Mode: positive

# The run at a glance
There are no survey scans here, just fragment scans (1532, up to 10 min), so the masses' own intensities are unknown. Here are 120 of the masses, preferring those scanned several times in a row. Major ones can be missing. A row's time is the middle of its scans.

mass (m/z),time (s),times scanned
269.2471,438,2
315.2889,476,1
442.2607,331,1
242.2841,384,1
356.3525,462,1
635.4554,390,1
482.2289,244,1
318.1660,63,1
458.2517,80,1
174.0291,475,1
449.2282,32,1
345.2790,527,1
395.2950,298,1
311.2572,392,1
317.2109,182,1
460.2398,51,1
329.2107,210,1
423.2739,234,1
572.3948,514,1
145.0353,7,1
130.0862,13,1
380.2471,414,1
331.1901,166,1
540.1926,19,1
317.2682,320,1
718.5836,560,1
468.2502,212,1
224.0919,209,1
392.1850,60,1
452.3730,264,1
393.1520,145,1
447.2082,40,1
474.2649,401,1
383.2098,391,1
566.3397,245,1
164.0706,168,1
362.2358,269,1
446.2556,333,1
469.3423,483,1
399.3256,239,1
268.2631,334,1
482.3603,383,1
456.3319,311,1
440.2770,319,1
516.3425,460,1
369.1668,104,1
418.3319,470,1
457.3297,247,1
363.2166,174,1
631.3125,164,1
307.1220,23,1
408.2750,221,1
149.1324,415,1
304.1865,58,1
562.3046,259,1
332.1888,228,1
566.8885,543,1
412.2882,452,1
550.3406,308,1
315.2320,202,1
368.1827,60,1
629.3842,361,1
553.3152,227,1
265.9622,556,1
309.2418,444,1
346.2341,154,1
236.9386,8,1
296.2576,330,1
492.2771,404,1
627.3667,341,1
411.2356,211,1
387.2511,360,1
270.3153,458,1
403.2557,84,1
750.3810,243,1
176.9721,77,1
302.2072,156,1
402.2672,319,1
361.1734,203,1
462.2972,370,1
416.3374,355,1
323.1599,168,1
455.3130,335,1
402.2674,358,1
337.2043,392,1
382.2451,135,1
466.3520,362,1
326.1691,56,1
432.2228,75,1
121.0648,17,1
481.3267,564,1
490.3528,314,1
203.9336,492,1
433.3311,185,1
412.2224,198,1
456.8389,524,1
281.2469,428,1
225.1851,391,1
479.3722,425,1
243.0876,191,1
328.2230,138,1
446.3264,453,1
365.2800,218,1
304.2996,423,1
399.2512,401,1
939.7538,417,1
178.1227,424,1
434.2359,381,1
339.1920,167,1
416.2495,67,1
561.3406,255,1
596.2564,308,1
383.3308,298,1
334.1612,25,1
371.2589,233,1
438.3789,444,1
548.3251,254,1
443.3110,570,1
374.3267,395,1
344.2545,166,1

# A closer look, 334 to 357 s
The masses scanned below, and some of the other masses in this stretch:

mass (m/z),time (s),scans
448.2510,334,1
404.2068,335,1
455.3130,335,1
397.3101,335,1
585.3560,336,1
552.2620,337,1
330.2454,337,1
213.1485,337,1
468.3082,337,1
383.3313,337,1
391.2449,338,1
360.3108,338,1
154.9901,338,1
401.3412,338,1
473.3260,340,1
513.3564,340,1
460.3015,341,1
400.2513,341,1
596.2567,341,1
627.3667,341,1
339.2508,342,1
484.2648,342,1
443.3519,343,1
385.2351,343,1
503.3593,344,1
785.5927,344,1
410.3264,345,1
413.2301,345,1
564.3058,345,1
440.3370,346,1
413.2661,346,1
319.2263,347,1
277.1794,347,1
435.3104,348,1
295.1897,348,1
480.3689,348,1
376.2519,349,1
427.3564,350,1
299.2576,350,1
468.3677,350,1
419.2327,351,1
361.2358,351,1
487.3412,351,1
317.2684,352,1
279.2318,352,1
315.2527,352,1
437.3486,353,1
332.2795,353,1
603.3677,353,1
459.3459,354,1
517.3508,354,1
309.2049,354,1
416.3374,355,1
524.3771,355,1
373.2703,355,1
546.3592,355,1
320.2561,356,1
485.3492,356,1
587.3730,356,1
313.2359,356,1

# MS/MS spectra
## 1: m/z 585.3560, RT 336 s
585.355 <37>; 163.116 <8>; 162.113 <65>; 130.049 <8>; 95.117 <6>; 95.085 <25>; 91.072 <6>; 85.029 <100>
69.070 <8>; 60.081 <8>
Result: Ranked ion formulas (unconfirmed): C30H53N2O7S+ 0.72. Assuming C30H53N2O7S+: fragment formulas: 162.113 C7H16NO3+, 130.049 C5H8NO3+, 95.085 C7H11+, 85.029 C4H5O2+, 69.070 C5H9+, 60.081 C3H10N+.

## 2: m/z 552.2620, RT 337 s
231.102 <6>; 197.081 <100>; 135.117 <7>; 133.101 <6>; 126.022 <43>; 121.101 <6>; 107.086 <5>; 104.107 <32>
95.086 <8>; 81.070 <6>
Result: Ranked ion formulas (unconfirmed): C28H42NO8S+ 0.62. Assuming C28H42NO8S+: peaks explained: 231.102 C14H15O3+, 197.081 C10H13O4+, 135.117 C10H15+, 133.101 C10H13+, 126.022 C2H8NO3S+, 121.101 C9H13+, 107.086 C8H11+, 104.107 C5H14NO+, 95.086 C7H11+, 81.070 C6H9+.

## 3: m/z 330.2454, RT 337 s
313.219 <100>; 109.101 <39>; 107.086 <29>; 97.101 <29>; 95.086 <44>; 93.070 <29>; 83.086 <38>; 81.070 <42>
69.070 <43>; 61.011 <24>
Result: Formula only (level 4): ion C18H36NO2S+; adduct uncertain.
Annotated peaks: 313.219: C18H33O2S+ (loss of NH3) | 109.101: C8H13+ | 107.086: C8H11+ | 97.101: C7H13+ | 95.086: C7H11+ | 93.070: C7H9+ | 83.086: C6H11+ | 81.070: C6H9+ | 69.070: C5H9+ | 61.011: C2H5S+

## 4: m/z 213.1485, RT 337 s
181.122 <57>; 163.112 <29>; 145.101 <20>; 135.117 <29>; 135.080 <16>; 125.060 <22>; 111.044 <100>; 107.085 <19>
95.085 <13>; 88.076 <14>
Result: Ion formula C12H21O3+; adduct and structure open.
Annotated peaks: 181.122: C11H17O2+ (loss of CH4O) | 163.112: C11H15O+ | 145.101: C11H13+ | 135.117: C10H15+ (loss of C2H6O3) | 135.080: C9H11O+ | 125.060: C7H9O2+ (loss of C5H12O) | 111.044: C6H7O2+ | 107.085: C8H11+ | 95.085: C7H11+

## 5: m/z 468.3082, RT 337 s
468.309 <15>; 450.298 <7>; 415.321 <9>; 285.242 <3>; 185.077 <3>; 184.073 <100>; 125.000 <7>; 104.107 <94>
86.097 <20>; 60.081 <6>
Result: Fragments are those of a lysophosphatidylcholine. Mass fits LPC 14:0, C22H46NO7P, as [M+H]+.
Annotated peaks: 468.309: C22H47NO7P+ precursor | 450.298: C22H45NO6P+ (loss of H2O) | 184.073: C5H15NO4P+ | 125.000: C2H6O4P+ | 104.107: C5H14NO+ | 86.097: C5H12N+ | 60.081: C3H10N+

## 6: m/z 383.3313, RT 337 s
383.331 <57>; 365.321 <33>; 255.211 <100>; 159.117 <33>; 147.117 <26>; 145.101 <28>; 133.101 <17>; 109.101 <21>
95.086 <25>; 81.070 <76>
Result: Ion formula C27H43O+; adduct and structure open. Class: Steroids and steroid derivatives.
Annotated peaks: 383.331: C27H43O+ precursor | 365.321: C27H41+ (loss of H2O) | 255.211: C19H27+ | 159.117: C12H15+ | 147.117: C11H15+ | 145.101: C11H13+ | 133.101: C10H13+ | 109.101: C8H13+ | 95.086: C7H11+ | 81.070: C6H9+

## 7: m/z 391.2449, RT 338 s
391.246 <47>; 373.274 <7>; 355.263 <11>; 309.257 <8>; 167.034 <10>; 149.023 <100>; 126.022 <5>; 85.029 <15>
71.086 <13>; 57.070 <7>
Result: Ranked ion formulas (unconfirmed): C21H36NaO5+ 0.08. Fragments with one fitting formula: 85.029 C4H5O2+, 71.086 C5H11+, 57.070 C4H9+.

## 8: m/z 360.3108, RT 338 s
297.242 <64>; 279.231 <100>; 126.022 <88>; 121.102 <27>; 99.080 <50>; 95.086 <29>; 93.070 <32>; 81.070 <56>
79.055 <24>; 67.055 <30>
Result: Ion C20H42NO4+, likely [M+NH4]+ of C20H38O4; structure open.
Annotated peaks: 297.242: C18H33O3+ | 279.231: C18H31O2+ | 121.102: C9H13+ | 99.080: C6H11O+ | 95.086: C7H11+ | 93.070: C7H9+ | 81.070: C6H9+ | 79.055: C6H7+ | 67.055: C5H7+

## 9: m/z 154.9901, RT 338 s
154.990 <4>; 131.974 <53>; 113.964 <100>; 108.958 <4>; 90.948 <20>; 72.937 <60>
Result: Reads as inorganic or metal-containing ion.

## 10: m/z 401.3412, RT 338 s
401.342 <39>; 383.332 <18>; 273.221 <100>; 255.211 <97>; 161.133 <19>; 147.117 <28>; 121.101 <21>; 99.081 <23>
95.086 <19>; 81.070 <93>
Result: Ion formula C27H45O2+; adduct and structure open.
Annotated peaks: 401.342: C27H45O2+ precursor | 383.332: C27H43O+ (loss of H2O) | 273.221: C19H29O+ | 255.211: C19H27+ | 161.133: C12H17+ | 147.117: C11H15+ | 121.101: C9H13+ | 99.081: C6H11O+ | 95.086: C7H11+ | 81.070: C6H9+

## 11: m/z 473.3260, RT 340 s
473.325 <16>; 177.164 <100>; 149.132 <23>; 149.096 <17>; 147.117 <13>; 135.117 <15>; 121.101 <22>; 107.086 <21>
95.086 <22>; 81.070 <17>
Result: Ion formula C29H45O5+; adduct and structure open.
Annotated peaks: 473.325: C29H45O5+ precursor | 177.164: C13H21+ | 149.132: C11H17+ | 149.096: C10H13O+ | 147.117: C11H15+ | 135.117: C10H15+ | 121.101: C9H13+ | 107.086: C8H11+ | 95.086: C7H11+ | 81.070: C6H9+

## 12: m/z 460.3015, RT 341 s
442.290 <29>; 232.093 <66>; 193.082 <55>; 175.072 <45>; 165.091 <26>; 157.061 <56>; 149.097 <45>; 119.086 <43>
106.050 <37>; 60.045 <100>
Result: [M+H]+ of C22H41N3O7; a weak lead is CCCCCCCCCCCCCC(=O)NCC(=O)NC(CO)C(=O)NC(CO)C(=O)O or something close to it.
Annotated peaks: 442.290: C22H40N3O6+ (loss of H2O) | 232.093: C8H14N3O5+ | 193.082: C6H13N2O5+ | 175.072: C6H11N2O4+ | 165.091: C10H13O2+ | 157.061: C6H9N2O3+ | 149.097: C10H13O+ | 119.086: C9H11+ | 106.050: C3H8NO3+ | 60.045: C2H6NO+

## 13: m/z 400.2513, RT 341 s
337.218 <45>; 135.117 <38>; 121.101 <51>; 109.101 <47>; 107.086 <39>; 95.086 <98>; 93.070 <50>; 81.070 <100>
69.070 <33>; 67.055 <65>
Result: Ion C21H38NO4S+, likely [M+H]+ of C21H37NO4S; structure open.
Annotated peaks: 337.218: C20H33O2S+ (loss of CH5NO2) | 135.117: C10H15+ | 121.101: C9H13+ | 109.101: C8H13+ | 107.086: C8H11+ | 95.086: C7H11+ | 93.070: C7H9+ | 81.070: C6H9+ | 69.070: C5H9+ | 67.055: C5H7+

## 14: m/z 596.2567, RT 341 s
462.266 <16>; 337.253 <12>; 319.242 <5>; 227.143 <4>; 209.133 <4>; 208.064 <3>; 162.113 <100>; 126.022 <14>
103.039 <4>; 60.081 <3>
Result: Ion C26H46NO10S2+, likely [M+H]+ of C26H45NO10S2; structure open.
Candidates for C26H45NO10S2 [M+H]+, with the chance of each: 3-Sulfocholyltaurine, CC(CCC(=O)NCCS(=O)(=O)O)C1CCC2C3C(O)CC4CC(OS(=O)(=O)O)CCC4(C)C3CC(O)C12C: 27% | CC(CCC(=O)NCCS(=O)(=O)O)C1CCC2C3C(OS(=O)(=O)O)CC4CC(O)CCC4(C)C3CC(O)C12C: 3% | none of these: 70%
Annotated peaks: 337.253: C24H33O+ | 319.242: C24H31+ | 209.133: C16H17+ | 162.113: C7H16NO3+ | 126.022: C2H8NO3S+

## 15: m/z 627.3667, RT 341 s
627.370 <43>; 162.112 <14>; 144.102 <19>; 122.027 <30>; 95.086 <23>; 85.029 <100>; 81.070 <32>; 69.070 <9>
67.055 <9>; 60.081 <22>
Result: Fragments with one fitting formula: 95.086 C7H11+, 85.029 C4H5O2+, 81.070 C6H9+, 69.070 C5H9+, 67.055 C5H7+, 60.081 C3H10N+. Possible markers: 85.029 (the acylcarnitine marker).

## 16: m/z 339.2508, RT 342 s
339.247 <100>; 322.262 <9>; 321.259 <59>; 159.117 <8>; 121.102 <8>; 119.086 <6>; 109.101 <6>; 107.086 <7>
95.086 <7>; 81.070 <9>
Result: Fragments with one fitting formula: 121.102 C9H13+, 119.086 C9H11+, 109.101 C8H13+, 107.086 C8H11+, 95.086 C7H11+, 81.070 C6H9+.

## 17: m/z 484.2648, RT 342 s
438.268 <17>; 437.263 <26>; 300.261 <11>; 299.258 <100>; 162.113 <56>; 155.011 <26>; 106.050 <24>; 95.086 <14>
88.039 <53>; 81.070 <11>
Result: [M+H]+ of LPS 15:0, C21H42NO9P.
Annotated peaks: 299.258: C18H35O3+ | 162.113: C7H16NO3+ | 155.011: C3H8O5P+ | 106.050: C3H8NO3+ | 95.086: C7H11+ | 88.039: C3H6NO2+ | 81.070: C6H9+

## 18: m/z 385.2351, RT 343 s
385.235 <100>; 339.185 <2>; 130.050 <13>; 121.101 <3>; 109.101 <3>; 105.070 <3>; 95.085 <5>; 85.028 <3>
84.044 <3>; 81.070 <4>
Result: Ion formula C22H34NaO4+; adduct and structure open. This ion alone may not settle the call.
Annotated peaks: 385.235: C22H34NaO4+ precursor | 121.101: C9H13+ | 109.101: C8H13+ | 105.070: C8H9+ | 95.085: C7H11+ | 85.028: C4H5O2+ | 81.070: C6H9+

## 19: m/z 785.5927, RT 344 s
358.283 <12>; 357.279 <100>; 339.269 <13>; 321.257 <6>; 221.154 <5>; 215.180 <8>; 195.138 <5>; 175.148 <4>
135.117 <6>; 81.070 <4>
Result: Ion formula C48H81O8+; adduct and structure open.
Annotated peaks: 357.279: C24H37O2+ | 339.269: C24H35O+ | 321.257: C24H33+ | 221.154: C14H21O2+ | 215.180: C16H23+ | 195.138: C12H19O2+ | 175.148: C13H19+ | 135.117: C10H15+ | 81.070: C6H9+

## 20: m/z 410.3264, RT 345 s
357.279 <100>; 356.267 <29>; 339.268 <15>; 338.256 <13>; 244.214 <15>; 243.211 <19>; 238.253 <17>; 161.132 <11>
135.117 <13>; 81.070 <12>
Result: Likely Deoxycholic acid, CC(CCC(=O)O)C1CCC2C3CCC4CC(O)CCC4(C)C3CC(O)C12C or a close isomer (C24H40O4, [M+NH4]+).
Candidates for C24H40O4 [M+NH4]+, with the chance of each: Deoxycholic acid, CC(CCC(=O)O)C1CCC2C3CCC4CC(O)CCC4(C)C3CC(O)C12C: 40% | Hyodeoxycholic acid, CC(CCC(=O)O)C1CCC2C3CC(O)C4CC(O)CCC4(C)C3CCC12C: 8% | ChenoDeoxyCholic acid, CC(CCC(=O)O)C1CCC2C3C(O)CC4CC(O)CCC4(C)C3CCC12C: 8% | CC(CCC(=O)O)C1CCC2C3CCC4CC(O)CCC4(C)C3C(O)CC12C: 4% | 11beta,12beta-Dihydroxy-5beta-cholan-24-oic Acid, CC(CCC(=O)O)C1CCC2C3CCC4CCCCC4(C)C3C(O)C(O)C12C: 4% | none of these: 36%
Annotated peaks: 357.279: C24H37O2+ (loss of 2 H2O + NH3) | 339.268: C24H35O+ | 238.253: C16H32N+ | 161.132: C12H17+ | 135.117: C10H15+ | 81.070: C6H9+

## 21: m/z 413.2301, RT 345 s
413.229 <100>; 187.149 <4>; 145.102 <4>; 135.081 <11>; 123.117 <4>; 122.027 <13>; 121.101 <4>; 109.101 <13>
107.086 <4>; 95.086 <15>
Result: Best ion formula, uncertain: C23H34NaO5+.
Annotated peaks: 413.229: C23H34NaO5+ precursor | 187.149: C14H19+ | 145.102: C11H13+ | 135.081: C9H11O+ | 123.117: C9H15+ | 121.101: C9H13+ | 109.101: C8H13+ | 107.086: C8H11+ | 95.086: C7H11+

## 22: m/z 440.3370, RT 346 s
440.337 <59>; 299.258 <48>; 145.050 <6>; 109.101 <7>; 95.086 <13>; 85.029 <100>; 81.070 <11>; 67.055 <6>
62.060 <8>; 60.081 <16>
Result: Fragments are those of a acylcarnitine. Mass fits CAR 18:2;O, C25H45NO5, as [M+H]+.
Annotated peaks: 440.337: C25H46NO5+ precursor | 299.258: C18H35O3+ | 145.050: C6H9O4+ | 109.101: C8H13+ | 95.086: C7H11+ | 85.029: C4H5O2+ | 81.070: C6H9+ | 67.055: C5H7+ | 62.060: C2H8NO+ | 60.081: C3H10N+

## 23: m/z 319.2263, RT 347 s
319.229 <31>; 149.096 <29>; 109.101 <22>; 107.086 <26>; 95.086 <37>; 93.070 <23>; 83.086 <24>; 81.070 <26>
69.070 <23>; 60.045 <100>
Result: Ion formula C20H31O3+; adduct and structure open.
Annotated peaks: 319.229: C20H31O3+ precursor | 149.096: C10H13O+ | 109.101: C8H13+ | 107.086: C8H11+ | 95.086: C7H11+ | 93.070: C7H9+ | 83.086: C6H11+ | 81.070: C6H9+ | 69.070: C5H9+

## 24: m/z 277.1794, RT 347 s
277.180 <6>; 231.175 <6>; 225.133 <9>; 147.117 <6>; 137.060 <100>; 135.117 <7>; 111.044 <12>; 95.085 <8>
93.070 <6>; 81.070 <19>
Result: Ion formula C17H25O3+; adduct and structure open.
Annotated peaks: 277.180: C17H25O3+ precursor | 231.175: C16H23O+ (loss of CH2O2) | 147.117: C11H15+ | 137.060: C8H9O2+ | 135.117: C10H15+ | 111.044: C6H7O2+ | 95.085: C7H11+ | 93.070: C7H9+ | 81.070: C6H9+

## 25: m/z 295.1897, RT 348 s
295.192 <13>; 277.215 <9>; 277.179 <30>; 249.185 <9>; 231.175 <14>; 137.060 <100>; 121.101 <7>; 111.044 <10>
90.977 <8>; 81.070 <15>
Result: Ion formula C17H27O4+; adduct and structure open.
Annotated peaks: 295.192: C17H27O4+ precursor | 277.179: C17H25O3+ (loss of H2O) | 249.185: C16H25O2+ (loss of CH2O2) | 231.175: C16H23O+ (loss of CH2O2 + H2O) | 137.060: C8H9O2+ | 121.101: C9H13+ | 111.044: C6H7O2+ | 81.070: C6H9+

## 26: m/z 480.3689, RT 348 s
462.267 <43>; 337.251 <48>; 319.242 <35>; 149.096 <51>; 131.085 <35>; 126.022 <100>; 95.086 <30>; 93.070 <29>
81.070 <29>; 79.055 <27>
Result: Ion C28H50NO5+, likely [M+NH4]+ of C28H46O5; structure open.
Candidates for C28H46O5 [M+NH4]+, with the chance of each: Methyl-3,7,12-trihydroxycholest-24-ene-26-oate, COC(=O)C(C)=CCCC(C)C1CCC2C3C(O)CC4CC(O)CCC4(C)C3CC(O)C12C: 8% | CC(CCC(=O)OCC=CCO)C1CCC2C3CCC4CC(O)CCC4(C)C3CC(O)C12C: 3% | C=CC(C)OC(=O)CCC(C)C1CCC2C3C(O)CC4CC(O)CCC4(C)C3CC(O)C12C (in silico): 3% | none of these: 86%
Annotated peaks: 149.096: C10H13O+ | 131.085: C10H11+ | 95.086: C7H11+ | 93.070: C7H9+ | 81.070: C6H9+ | 79.055: C6H7+

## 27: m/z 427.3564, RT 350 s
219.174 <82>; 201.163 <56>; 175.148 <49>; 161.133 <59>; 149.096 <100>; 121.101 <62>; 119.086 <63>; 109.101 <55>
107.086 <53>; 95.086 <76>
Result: Ion formula C29H47O2+; adduct and structure open. Class: Prenol lipids.
Annotated peaks: 219.174: C15H23O+ | 201.163: C15H21+ | 175.148: C13H19+ | 161.133: C12H17+ | 149.096: C10H13O+ | 121.101: C9H13+ | 119.086: C9H11+ | 109.101: C8H13+ | 107.086: C8H11+ | 95.086: C7H11+

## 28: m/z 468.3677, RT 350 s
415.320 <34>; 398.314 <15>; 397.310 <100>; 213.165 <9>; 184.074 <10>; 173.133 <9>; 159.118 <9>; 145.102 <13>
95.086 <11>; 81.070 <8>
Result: Ion formula C27H50NO5+; adduct and structure open. Class: Steroids and steroid derivatives.
Annotated peaks: 415.320: C27H43O3+ (loss of 2 H2O + NH3) | 397.310: C27H41O2+ | 213.165: C16H21+ | 173.133: C13H17+ | 159.118: C12H15+ | 145.102: C11H13+ | 95.086: C7H11+ | 81.070: C6H9+

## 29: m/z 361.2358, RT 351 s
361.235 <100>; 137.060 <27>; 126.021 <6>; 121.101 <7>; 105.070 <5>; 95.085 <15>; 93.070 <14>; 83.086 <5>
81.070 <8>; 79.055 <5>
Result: Best ion formula, uncertain: C20H34NaO4+.
Annotated peaks: 361.235: C20H34NaO4+ precursor | 137.060: C8H9O2+ | 121.101: C9H13+ | 105.070: C8H9+ | 95.085: C7H11+ | 93.070: C7H9+ | 83.086: C6H11+ | 81.070: C6H9+ | 79.055: C6H7+

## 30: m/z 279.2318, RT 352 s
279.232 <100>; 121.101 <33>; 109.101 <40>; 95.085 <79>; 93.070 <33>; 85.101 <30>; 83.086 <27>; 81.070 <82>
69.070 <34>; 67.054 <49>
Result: Ion formula C18H31O2+; adduct and structure open.
Annotated peaks: 279.232: C18H31O2+ precursor | 121.101: C9H13+ | 109.101: C8H13+ | 95.085: C7H11+ | 93.070: C7H9+ | 85.101: C6H13+ | 83.086: C6H11+ | 81.070: C6H9+ | 69.070: C5H9+ | 67.054: C5H7+

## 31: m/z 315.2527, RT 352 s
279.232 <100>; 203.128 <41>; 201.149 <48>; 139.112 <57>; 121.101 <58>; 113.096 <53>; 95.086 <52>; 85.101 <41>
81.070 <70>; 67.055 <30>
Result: A weak lead: FA 18:1;O2, C18H34O4, [M+H]+.
Annotated peaks: 279.232: C18H31O2+ (loss of 2 H2O) | 203.128: C10H19O4+ | 201.149: C11H21O3+ | 139.112: C9H15O+ | 121.101: C9H13+ | 113.096: C7H13O+ | 95.086: C7H11+ | 85.101: C6H13+ | 81.070: C6H9+ | 67.055: C5H7+

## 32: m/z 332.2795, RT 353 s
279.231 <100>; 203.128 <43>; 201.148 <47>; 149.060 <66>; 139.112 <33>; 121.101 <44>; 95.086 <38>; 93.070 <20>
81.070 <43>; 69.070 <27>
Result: Comes out with scan 31, and the two masses fit one molecule, C18H34O4, as [M+H]+ there and [M+NH4]+ here. So this ion is probably C18H38NO4+.
Candidates for C18H34O4 [M+NH4]+, with the chance of each: CCCCCCC(O)CC(=O)CCCCCCCCC(=O)O (in silico): 5% | 8-hydroxy-8-(3-octyloxiran-2-yl)octanoic acid, CCCCCCCCC1OC1C(O)CCCCCCC(=O)O: 3% | none of these: 92%
Annotated peaks: 279.231: C18H31O2+ (loss of 2 H2O + NH3) | 203.128: C10H19O4+ | 201.148: C11H21O3+ | 139.112: C9H15O+ | 121.101: C9H13+ | 95.086: C7H11+ | 93.070: C7H9+ | 81.070: C6H9+ | 69.070: C5H9+

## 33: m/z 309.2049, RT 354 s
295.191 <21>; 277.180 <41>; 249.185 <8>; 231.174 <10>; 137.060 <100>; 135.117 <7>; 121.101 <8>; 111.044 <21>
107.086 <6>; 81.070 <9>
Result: Ion C18H29O4+, likely [M+H]+ of C18H28O4; structure open.
Annotated peaks: 295.191: C17H27O4+ (loss of CH2) | 277.180: C17H25O3+ (loss of CH4O) | 249.185: C16H25O2+ (loss of C2H4O2) | 231.174: C16H23O+ (loss of C2H6O3) | 137.060: C8H9O2+ | 135.117: C10H15+ | 121.101: C9H13+ | 111.044: C6H7O2+ | 107.086: C8H11+ | 81.070: C6H9+

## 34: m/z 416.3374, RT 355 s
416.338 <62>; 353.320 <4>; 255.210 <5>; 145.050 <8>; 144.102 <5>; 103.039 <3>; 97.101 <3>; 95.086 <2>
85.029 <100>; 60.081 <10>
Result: [M+H]+ of CAR 16:0;O, C23H45NO5 (rule-based lipid annotation).
Annotated peaks: 416.338: C23H46NO5+ precursor | 145.050: C6H9O4+ | 144.102: C7H14NO2+ | 85.029: C4H5O2+ | 60.081: C3H10N+

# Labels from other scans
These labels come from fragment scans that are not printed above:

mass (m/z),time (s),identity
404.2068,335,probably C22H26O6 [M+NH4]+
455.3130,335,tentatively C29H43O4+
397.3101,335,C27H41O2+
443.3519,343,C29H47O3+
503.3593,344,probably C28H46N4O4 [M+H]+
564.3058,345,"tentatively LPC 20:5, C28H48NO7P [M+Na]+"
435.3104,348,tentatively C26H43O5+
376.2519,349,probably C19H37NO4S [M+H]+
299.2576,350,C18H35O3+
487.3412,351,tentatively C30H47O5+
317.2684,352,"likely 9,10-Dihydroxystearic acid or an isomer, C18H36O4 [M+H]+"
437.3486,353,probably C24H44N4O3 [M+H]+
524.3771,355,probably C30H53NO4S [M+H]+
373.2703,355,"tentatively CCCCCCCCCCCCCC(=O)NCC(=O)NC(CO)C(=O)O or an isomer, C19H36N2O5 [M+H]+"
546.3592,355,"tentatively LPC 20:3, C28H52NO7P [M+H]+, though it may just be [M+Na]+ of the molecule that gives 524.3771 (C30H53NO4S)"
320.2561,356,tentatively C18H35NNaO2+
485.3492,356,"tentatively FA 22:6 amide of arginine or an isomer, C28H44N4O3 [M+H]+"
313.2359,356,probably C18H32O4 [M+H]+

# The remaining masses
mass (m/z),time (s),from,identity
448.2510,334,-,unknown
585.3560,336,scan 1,unknown
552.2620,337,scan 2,unknown
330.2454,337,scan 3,C18H36NO2S+
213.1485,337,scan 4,C12H21O3+
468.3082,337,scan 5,"LPC 14:0, C22H46NO7P [M+H]+"
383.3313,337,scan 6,C27H43O+
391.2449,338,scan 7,unknown
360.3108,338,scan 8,probably C20H38O4 [M+NH4]+
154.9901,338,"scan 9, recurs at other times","probably an inorganic or metal-containing ion (perhaps background, or a peak's tail)"
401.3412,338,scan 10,C27H45O2+
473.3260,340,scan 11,C29H45O5+
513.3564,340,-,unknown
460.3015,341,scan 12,"tentatively CCCCCCCCCCCCCC(=O)NCC(=O)NC(CO)C(=O)NC(CO)C(=O)O or an isomer, C22H41N3O7 [M+H]+"
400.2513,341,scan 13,probably C21H37NO4S [M+H]+
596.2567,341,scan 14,probably C26H45NO10S2 [M+H]+
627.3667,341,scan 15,unknown
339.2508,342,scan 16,unknown
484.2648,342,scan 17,"LPS 15:0, C21H42NO9P [M+H]+"
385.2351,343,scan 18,probably C22H34NaO4+
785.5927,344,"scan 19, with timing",probably [2M+H]+ of the molecule that gives 410.3264 (likely Deoxycholic acid or an isomer)
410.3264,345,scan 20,"likely Deoxycholic acid or an isomer, C24H40O4 [M+NH4]+"
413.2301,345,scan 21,tentatively C23H34NaO5+
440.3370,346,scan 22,"CAR 18:2;O, C25H45NO5 [M+H]+"
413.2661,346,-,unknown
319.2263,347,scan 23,C20H31O3+
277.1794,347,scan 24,C17H25O3+
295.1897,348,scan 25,C17H27O4+
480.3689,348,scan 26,probably C28H46O5 [M+NH4]+
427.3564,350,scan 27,C29H47O2+
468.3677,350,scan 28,C27H50NO5+
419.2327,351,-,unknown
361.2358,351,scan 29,tentatively C20H34NaO4+
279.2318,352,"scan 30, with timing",probably [M+H-2H2O]+ of the molecule that gives 315.2527 (tentatively FA 18:1;O2)
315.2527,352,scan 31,"tentatively FA 18:1;O2, C18H34O4 [M+H]+"
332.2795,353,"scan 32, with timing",probably [M+NH4]+ of the molecule that gives 315.2527 (tentatively FA 18:1;O2)
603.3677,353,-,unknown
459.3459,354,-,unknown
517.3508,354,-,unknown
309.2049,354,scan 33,probably C18H28O4 [M+H]+
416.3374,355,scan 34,"CAR 16:0;O, C23H45NO5 [M+H]+"
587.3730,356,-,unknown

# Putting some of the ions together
- At 345 s, 2 masses probably come from one molecule, likely Deoxycholic acid or an isomer (C24H40O4): 410.3264 [M+NH4]+ and 785.5927 [2M+H]+.
- At 352 s, 3 masses probably come from one molecule, tentatively FA 18:1;O2 (C18H34O4): 315.2527 [M+H]+, 332.2795 [M+NH4]+ and 279.2318 [M+H-2H2O]+.